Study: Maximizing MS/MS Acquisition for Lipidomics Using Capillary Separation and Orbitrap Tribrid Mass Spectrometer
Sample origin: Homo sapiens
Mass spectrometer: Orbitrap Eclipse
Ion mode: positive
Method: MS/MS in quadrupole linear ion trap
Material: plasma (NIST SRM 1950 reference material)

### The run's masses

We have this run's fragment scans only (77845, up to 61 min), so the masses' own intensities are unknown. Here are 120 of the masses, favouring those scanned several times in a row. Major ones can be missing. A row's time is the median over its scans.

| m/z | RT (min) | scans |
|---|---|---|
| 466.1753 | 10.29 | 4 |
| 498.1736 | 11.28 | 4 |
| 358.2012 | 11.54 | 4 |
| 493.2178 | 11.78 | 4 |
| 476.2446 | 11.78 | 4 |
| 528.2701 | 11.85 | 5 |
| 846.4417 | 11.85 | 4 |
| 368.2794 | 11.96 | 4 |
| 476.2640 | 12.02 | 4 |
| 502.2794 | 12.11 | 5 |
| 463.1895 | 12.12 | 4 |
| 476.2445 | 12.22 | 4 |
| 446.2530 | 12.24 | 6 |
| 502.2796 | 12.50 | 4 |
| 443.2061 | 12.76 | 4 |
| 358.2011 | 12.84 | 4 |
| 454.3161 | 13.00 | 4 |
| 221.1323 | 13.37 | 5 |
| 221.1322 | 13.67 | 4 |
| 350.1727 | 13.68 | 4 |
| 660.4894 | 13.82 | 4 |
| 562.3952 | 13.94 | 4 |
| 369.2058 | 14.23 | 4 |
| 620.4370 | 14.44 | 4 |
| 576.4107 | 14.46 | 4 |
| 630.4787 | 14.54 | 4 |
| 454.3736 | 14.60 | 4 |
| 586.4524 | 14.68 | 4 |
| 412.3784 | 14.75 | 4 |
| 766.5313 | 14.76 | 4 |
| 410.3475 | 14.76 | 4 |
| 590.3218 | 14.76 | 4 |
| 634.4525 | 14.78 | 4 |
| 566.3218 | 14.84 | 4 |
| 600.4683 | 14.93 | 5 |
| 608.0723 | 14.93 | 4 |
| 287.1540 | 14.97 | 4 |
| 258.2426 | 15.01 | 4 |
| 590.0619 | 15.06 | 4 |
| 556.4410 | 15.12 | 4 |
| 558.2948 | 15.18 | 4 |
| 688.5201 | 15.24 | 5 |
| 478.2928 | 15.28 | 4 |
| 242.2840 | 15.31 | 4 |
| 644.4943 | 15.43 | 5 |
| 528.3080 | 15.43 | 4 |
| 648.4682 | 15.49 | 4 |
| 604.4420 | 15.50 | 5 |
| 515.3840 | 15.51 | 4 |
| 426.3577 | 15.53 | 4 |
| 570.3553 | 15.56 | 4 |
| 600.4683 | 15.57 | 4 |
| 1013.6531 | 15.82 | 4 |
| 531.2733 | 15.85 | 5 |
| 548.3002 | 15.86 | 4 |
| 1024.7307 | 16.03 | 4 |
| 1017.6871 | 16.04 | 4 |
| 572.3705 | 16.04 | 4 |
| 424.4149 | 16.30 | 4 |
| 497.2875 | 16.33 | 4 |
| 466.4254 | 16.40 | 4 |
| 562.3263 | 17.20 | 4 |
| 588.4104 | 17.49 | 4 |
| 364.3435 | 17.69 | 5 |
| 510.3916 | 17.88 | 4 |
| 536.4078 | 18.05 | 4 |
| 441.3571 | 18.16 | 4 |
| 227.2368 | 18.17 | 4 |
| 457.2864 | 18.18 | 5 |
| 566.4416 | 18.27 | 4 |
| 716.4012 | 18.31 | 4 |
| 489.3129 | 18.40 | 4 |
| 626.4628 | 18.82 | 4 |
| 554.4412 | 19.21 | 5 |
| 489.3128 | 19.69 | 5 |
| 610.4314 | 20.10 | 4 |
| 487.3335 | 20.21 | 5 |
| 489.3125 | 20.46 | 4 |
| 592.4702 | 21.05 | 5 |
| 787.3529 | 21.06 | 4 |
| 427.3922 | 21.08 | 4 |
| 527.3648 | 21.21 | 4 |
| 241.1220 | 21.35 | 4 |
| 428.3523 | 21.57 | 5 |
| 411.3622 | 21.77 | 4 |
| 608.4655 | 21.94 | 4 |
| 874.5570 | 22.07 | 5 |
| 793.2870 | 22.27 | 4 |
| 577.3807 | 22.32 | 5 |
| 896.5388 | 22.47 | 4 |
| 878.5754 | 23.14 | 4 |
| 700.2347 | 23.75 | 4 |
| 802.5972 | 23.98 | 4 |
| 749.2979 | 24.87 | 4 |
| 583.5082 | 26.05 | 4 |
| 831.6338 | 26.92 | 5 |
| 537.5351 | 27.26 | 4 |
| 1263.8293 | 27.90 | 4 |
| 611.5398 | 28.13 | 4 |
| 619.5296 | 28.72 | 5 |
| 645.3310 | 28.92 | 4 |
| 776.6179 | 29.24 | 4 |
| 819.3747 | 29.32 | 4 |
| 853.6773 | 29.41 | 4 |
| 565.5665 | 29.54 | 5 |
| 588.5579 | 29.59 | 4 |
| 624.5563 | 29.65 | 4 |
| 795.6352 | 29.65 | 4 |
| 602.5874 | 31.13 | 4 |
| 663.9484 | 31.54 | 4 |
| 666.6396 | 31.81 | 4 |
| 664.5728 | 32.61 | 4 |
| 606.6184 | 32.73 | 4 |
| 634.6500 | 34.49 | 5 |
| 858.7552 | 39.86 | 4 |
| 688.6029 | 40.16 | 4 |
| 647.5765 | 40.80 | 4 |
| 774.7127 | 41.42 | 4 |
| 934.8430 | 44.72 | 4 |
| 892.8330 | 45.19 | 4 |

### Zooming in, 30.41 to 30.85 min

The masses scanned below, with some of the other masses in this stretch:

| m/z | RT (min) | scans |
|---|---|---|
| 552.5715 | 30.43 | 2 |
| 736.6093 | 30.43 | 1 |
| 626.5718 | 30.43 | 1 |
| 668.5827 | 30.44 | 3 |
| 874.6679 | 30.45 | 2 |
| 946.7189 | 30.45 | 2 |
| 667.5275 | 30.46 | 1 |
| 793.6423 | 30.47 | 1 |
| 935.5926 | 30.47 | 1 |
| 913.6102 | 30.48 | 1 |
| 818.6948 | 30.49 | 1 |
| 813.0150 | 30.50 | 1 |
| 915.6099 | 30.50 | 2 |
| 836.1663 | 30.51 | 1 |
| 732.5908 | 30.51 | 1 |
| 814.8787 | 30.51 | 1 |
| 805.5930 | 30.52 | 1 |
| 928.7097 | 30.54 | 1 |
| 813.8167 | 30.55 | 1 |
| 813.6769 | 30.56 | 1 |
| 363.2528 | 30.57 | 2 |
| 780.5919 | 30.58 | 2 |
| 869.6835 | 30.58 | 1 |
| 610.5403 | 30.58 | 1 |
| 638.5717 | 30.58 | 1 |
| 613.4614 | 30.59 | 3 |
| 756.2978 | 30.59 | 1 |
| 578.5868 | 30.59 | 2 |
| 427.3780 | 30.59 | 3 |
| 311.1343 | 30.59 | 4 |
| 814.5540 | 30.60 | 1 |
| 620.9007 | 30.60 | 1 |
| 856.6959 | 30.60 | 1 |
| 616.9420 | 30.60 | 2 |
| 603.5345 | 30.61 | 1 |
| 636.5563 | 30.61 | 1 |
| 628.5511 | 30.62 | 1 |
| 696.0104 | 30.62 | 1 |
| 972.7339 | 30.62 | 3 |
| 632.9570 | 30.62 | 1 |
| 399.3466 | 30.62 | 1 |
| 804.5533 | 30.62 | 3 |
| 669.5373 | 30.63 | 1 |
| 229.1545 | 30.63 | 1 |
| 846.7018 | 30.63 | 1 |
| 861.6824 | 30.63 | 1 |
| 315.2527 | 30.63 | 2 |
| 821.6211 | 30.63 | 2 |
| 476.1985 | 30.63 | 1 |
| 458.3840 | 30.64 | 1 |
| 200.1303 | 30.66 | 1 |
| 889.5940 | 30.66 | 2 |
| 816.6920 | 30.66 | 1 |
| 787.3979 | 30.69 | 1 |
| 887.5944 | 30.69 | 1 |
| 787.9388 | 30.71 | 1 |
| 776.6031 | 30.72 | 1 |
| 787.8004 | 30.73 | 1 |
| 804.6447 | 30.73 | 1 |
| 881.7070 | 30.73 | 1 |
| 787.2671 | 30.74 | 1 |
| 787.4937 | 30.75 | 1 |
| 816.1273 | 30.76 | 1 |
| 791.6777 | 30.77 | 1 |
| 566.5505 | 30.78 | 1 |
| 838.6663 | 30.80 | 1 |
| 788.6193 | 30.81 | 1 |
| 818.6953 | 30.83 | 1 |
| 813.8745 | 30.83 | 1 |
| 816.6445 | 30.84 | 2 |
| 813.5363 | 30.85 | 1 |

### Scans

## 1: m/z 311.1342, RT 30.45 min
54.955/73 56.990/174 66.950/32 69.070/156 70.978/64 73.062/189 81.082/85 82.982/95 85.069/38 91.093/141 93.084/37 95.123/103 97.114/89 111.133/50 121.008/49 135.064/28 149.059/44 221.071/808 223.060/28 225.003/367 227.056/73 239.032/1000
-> Reads as siloxane background ion. A better scan would help confirm this.

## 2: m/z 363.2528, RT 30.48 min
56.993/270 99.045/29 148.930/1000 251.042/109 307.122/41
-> Ion formula probably C22H35O4+. Much of the strong signal is not assigned to this ion.

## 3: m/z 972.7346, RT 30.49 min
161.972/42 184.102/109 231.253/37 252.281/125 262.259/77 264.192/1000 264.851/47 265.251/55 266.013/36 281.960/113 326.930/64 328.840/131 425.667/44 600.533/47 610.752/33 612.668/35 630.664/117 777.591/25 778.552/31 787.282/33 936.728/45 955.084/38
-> Composition C54H102NO13+; not identified further. Likely class: Sphingolipids. A better scan would help confirm this.
Assigned peaks:
m/z 265.251 C18H33O+
m/z 600.533 C39H70NO3+

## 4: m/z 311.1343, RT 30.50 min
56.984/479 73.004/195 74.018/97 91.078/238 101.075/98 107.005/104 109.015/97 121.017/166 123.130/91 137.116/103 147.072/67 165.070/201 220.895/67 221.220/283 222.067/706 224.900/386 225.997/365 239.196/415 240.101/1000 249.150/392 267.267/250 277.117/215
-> Reads as siloxane background ion. A better scan would help confirm this.

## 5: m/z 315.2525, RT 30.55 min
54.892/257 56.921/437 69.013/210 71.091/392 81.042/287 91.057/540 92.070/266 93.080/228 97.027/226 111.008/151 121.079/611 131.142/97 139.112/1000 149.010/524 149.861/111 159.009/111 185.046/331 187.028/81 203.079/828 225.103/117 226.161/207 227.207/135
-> Formula: undetermined. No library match.

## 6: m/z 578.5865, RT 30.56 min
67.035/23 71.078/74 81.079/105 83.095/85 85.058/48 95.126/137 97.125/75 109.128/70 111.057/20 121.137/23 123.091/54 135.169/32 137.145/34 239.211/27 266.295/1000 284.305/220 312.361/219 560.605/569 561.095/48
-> Ion formula probably C38H76NO2+.
Assigned peaks:
m/z 312.361 C21H46N+

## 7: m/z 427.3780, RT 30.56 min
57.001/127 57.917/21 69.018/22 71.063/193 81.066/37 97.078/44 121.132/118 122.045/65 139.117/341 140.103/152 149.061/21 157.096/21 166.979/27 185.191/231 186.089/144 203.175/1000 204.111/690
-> Composition C26H51O4+; not identified further. A better scan would help confirm this. Much of the strong signal is not assigned to this ion.

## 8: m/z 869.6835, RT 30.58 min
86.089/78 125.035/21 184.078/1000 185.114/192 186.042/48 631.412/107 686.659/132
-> Ion formula probably C50H95NO8P+. What was isolated is the M+1 isotope of that ion.

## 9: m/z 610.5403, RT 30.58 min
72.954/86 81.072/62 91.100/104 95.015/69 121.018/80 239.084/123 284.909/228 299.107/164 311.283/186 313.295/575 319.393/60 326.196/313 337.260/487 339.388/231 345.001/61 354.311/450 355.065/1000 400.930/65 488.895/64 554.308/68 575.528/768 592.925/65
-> Ion formula probably C37H72NO5+.

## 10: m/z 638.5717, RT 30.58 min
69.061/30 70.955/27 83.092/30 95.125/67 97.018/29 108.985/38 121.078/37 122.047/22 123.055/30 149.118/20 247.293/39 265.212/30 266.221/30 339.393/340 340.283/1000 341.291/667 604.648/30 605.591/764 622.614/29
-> Ion formula probably C39H76NO5+.
Assigned peaks:
m/z 340.283 C20H38NO3+

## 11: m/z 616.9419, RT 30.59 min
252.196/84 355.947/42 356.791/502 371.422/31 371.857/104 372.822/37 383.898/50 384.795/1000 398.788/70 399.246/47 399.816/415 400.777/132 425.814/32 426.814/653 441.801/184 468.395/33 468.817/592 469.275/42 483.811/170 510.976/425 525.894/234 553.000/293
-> Reads as inorganic or metal-containing ion.

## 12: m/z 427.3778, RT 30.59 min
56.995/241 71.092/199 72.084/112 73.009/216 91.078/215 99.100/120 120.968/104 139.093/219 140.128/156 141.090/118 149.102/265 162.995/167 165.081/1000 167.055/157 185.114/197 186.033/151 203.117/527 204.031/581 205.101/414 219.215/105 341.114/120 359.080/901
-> Composition C26H51O4+; not identified further. A better scan would help confirm this. Much of the strong signal is not assigned to this ion.

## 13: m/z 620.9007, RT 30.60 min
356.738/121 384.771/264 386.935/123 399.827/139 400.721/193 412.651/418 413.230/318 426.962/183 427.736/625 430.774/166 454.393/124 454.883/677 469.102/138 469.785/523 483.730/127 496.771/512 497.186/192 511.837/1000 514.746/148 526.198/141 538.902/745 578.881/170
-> Reads as inorganic or metal-containing ion.

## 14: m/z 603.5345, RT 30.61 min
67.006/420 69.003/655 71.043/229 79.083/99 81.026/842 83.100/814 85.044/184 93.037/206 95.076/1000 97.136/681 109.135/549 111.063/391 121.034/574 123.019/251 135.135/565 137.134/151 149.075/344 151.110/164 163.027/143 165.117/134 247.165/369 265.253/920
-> Ion formula probably C39H71O4+.

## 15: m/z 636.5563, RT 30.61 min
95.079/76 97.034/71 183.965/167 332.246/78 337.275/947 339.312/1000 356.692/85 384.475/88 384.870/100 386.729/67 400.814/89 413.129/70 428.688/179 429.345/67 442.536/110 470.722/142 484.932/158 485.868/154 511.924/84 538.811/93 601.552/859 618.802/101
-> Ion formula probably C39H74NO5+.

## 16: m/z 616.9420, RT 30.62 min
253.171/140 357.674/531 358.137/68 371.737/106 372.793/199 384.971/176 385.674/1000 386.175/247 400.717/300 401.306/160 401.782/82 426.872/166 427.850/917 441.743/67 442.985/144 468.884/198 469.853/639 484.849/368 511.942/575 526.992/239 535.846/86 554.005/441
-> Reads as inorganic or metal-containing ion.

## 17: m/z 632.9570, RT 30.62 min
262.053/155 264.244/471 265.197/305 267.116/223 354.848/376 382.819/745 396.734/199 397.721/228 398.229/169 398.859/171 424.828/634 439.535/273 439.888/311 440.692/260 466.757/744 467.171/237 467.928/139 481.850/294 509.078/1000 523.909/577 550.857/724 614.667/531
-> Reads as inorganic or metal-containing ion.

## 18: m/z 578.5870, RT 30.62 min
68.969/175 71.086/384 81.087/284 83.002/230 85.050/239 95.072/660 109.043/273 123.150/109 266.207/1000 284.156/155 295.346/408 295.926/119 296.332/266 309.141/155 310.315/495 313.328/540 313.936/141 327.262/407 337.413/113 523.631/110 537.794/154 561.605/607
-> Ion formula probably C38H76NO2+. Much of the strong signal is not assigned to this ion.

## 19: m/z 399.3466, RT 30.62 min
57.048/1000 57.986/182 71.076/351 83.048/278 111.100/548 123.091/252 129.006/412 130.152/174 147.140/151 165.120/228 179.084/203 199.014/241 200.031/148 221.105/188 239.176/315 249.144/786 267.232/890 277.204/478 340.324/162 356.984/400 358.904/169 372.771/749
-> Ion formula probably C24H47O4+. Much of the strong signal is not assigned to this ion.

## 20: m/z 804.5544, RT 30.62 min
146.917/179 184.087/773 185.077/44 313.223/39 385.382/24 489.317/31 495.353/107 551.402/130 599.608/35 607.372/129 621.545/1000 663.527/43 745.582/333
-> Ion formula probably C46H79NO8P+. A better scan would help confirm this.
Assigned peaks:
m/z 184.087 C13H12O+•
m/z 607.372 C34H56O7P+
m/z 621.545 C39H73O5+

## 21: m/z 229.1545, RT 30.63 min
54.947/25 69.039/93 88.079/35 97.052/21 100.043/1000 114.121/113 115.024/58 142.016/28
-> Ion formula probably C11H21N2O3+. A better scan would help confirm this. Much of the strong signal is not assigned to this ion.

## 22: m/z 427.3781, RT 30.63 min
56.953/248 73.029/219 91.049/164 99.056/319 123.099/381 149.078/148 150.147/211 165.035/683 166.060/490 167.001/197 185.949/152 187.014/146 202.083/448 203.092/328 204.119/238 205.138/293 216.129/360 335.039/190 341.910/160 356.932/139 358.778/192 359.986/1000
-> Composition C26H51O4+; not identified further. A better scan would help confirm this. Much of the strong signal is not assigned to this ion.

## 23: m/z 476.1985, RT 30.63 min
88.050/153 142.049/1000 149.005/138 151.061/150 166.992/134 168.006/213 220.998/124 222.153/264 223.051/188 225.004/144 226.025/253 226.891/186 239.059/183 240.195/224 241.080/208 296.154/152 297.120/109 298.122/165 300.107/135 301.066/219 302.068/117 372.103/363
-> Formula: undetermined. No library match.

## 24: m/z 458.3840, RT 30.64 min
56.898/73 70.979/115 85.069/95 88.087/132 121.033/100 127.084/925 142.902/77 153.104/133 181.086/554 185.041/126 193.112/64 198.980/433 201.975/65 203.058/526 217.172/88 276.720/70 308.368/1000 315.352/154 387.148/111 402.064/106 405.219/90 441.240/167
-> Formula: undetermined. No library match.

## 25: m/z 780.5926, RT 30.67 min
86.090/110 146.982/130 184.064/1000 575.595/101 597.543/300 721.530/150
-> Ion formula probably C45H83NO7P+.

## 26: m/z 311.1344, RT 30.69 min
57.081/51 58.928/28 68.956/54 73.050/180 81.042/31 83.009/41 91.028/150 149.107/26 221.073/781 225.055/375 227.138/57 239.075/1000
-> Reads as siloxane background ion. A better scan would help confirm this.

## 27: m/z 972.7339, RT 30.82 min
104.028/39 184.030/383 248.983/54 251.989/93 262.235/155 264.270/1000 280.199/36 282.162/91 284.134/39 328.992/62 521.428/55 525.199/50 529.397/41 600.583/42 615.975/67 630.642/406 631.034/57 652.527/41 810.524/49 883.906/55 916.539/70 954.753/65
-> Ion formula probably C54H102NO13+.

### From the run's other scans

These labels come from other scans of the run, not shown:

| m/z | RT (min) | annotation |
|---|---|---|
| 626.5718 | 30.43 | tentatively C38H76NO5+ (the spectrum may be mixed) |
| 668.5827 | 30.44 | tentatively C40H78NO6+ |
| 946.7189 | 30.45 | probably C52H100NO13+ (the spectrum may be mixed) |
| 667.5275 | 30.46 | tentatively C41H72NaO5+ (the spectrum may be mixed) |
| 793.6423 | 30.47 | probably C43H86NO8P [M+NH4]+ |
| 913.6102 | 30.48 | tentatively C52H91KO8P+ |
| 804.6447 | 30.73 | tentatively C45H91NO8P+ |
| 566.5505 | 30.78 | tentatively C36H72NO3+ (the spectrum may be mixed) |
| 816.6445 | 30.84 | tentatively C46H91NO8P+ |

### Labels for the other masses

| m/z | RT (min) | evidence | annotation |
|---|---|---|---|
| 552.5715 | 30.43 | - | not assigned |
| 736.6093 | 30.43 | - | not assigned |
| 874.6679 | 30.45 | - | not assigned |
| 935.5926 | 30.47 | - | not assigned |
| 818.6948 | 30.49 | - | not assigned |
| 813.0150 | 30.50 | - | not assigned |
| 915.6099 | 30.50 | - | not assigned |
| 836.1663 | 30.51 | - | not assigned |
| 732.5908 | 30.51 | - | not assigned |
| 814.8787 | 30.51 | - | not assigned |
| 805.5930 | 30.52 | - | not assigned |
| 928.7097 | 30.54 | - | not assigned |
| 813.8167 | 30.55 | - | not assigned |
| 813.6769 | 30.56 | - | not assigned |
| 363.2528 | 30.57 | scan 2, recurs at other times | tentatively C22H35O4+ (the spectrum may be mixed) (perhaps background, or a peak's tail) |
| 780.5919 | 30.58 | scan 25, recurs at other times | tentatively C45H83NO7P+ (perhaps background, or a peak's tail) |
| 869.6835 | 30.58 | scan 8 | perhaps an isotope peak of C50H95NO8P+ |
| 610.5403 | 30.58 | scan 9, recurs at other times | tentatively C37H72NO5+ (perhaps background, or a peak's tail) |
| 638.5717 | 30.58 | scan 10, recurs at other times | tentatively C39H76NO5+ (perhaps background, or a peak's tail) |
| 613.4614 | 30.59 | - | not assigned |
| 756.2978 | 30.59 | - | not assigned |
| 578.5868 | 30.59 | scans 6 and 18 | tentatively C38H76NO2+ |
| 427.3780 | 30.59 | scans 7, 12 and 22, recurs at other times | probably C26H51O4+ (the spectrum may be mixed) (perhaps background, or a peak's tail) |
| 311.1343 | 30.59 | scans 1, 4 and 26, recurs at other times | probably a siloxane background ion (perhaps background, or a peak's tail) |
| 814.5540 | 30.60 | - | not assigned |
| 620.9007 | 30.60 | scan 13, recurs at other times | probably an inorganic or metal-containing ion (perhaps background, or a peak's tail) |
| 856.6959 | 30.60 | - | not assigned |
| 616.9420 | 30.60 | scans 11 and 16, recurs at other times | probably an inorganic or metal-containing ion (perhaps background, or a peak's tail) |
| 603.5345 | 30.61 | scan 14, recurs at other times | tentatively C39H71O4+ (perhaps background, or a peak's tail) |
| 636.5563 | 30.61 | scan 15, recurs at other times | tentatively C39H74NO5+ (perhaps background, or a peak's tail) |
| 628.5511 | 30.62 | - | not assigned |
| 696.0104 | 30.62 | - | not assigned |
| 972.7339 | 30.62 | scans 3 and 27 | probably C54H102NO13+ |
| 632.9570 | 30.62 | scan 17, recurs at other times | probably an inorganic or metal-containing ion (perhaps background, or a peak's tail) |
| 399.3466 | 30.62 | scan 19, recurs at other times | tentatively C24H47O4+ (the spectrum may be mixed) (perhaps background, or a peak's tail) |
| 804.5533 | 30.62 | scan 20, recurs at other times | tentatively C46H79NO8P+ (perhaps background, or a peak's tail) |
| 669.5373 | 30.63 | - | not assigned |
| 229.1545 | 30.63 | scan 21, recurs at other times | tentatively C11H21N2O3+ (the spectrum may be mixed) (perhaps background, or a peak's tail) |
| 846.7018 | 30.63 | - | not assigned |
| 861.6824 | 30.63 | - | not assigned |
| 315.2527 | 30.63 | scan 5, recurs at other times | not assigned (perhaps background, or a peak's tail) |
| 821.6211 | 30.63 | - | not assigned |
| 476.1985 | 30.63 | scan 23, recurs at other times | not assigned (perhaps background, or a peak's tail) |
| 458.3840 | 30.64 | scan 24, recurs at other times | not assigned (perhaps background, or a peak's tail) |
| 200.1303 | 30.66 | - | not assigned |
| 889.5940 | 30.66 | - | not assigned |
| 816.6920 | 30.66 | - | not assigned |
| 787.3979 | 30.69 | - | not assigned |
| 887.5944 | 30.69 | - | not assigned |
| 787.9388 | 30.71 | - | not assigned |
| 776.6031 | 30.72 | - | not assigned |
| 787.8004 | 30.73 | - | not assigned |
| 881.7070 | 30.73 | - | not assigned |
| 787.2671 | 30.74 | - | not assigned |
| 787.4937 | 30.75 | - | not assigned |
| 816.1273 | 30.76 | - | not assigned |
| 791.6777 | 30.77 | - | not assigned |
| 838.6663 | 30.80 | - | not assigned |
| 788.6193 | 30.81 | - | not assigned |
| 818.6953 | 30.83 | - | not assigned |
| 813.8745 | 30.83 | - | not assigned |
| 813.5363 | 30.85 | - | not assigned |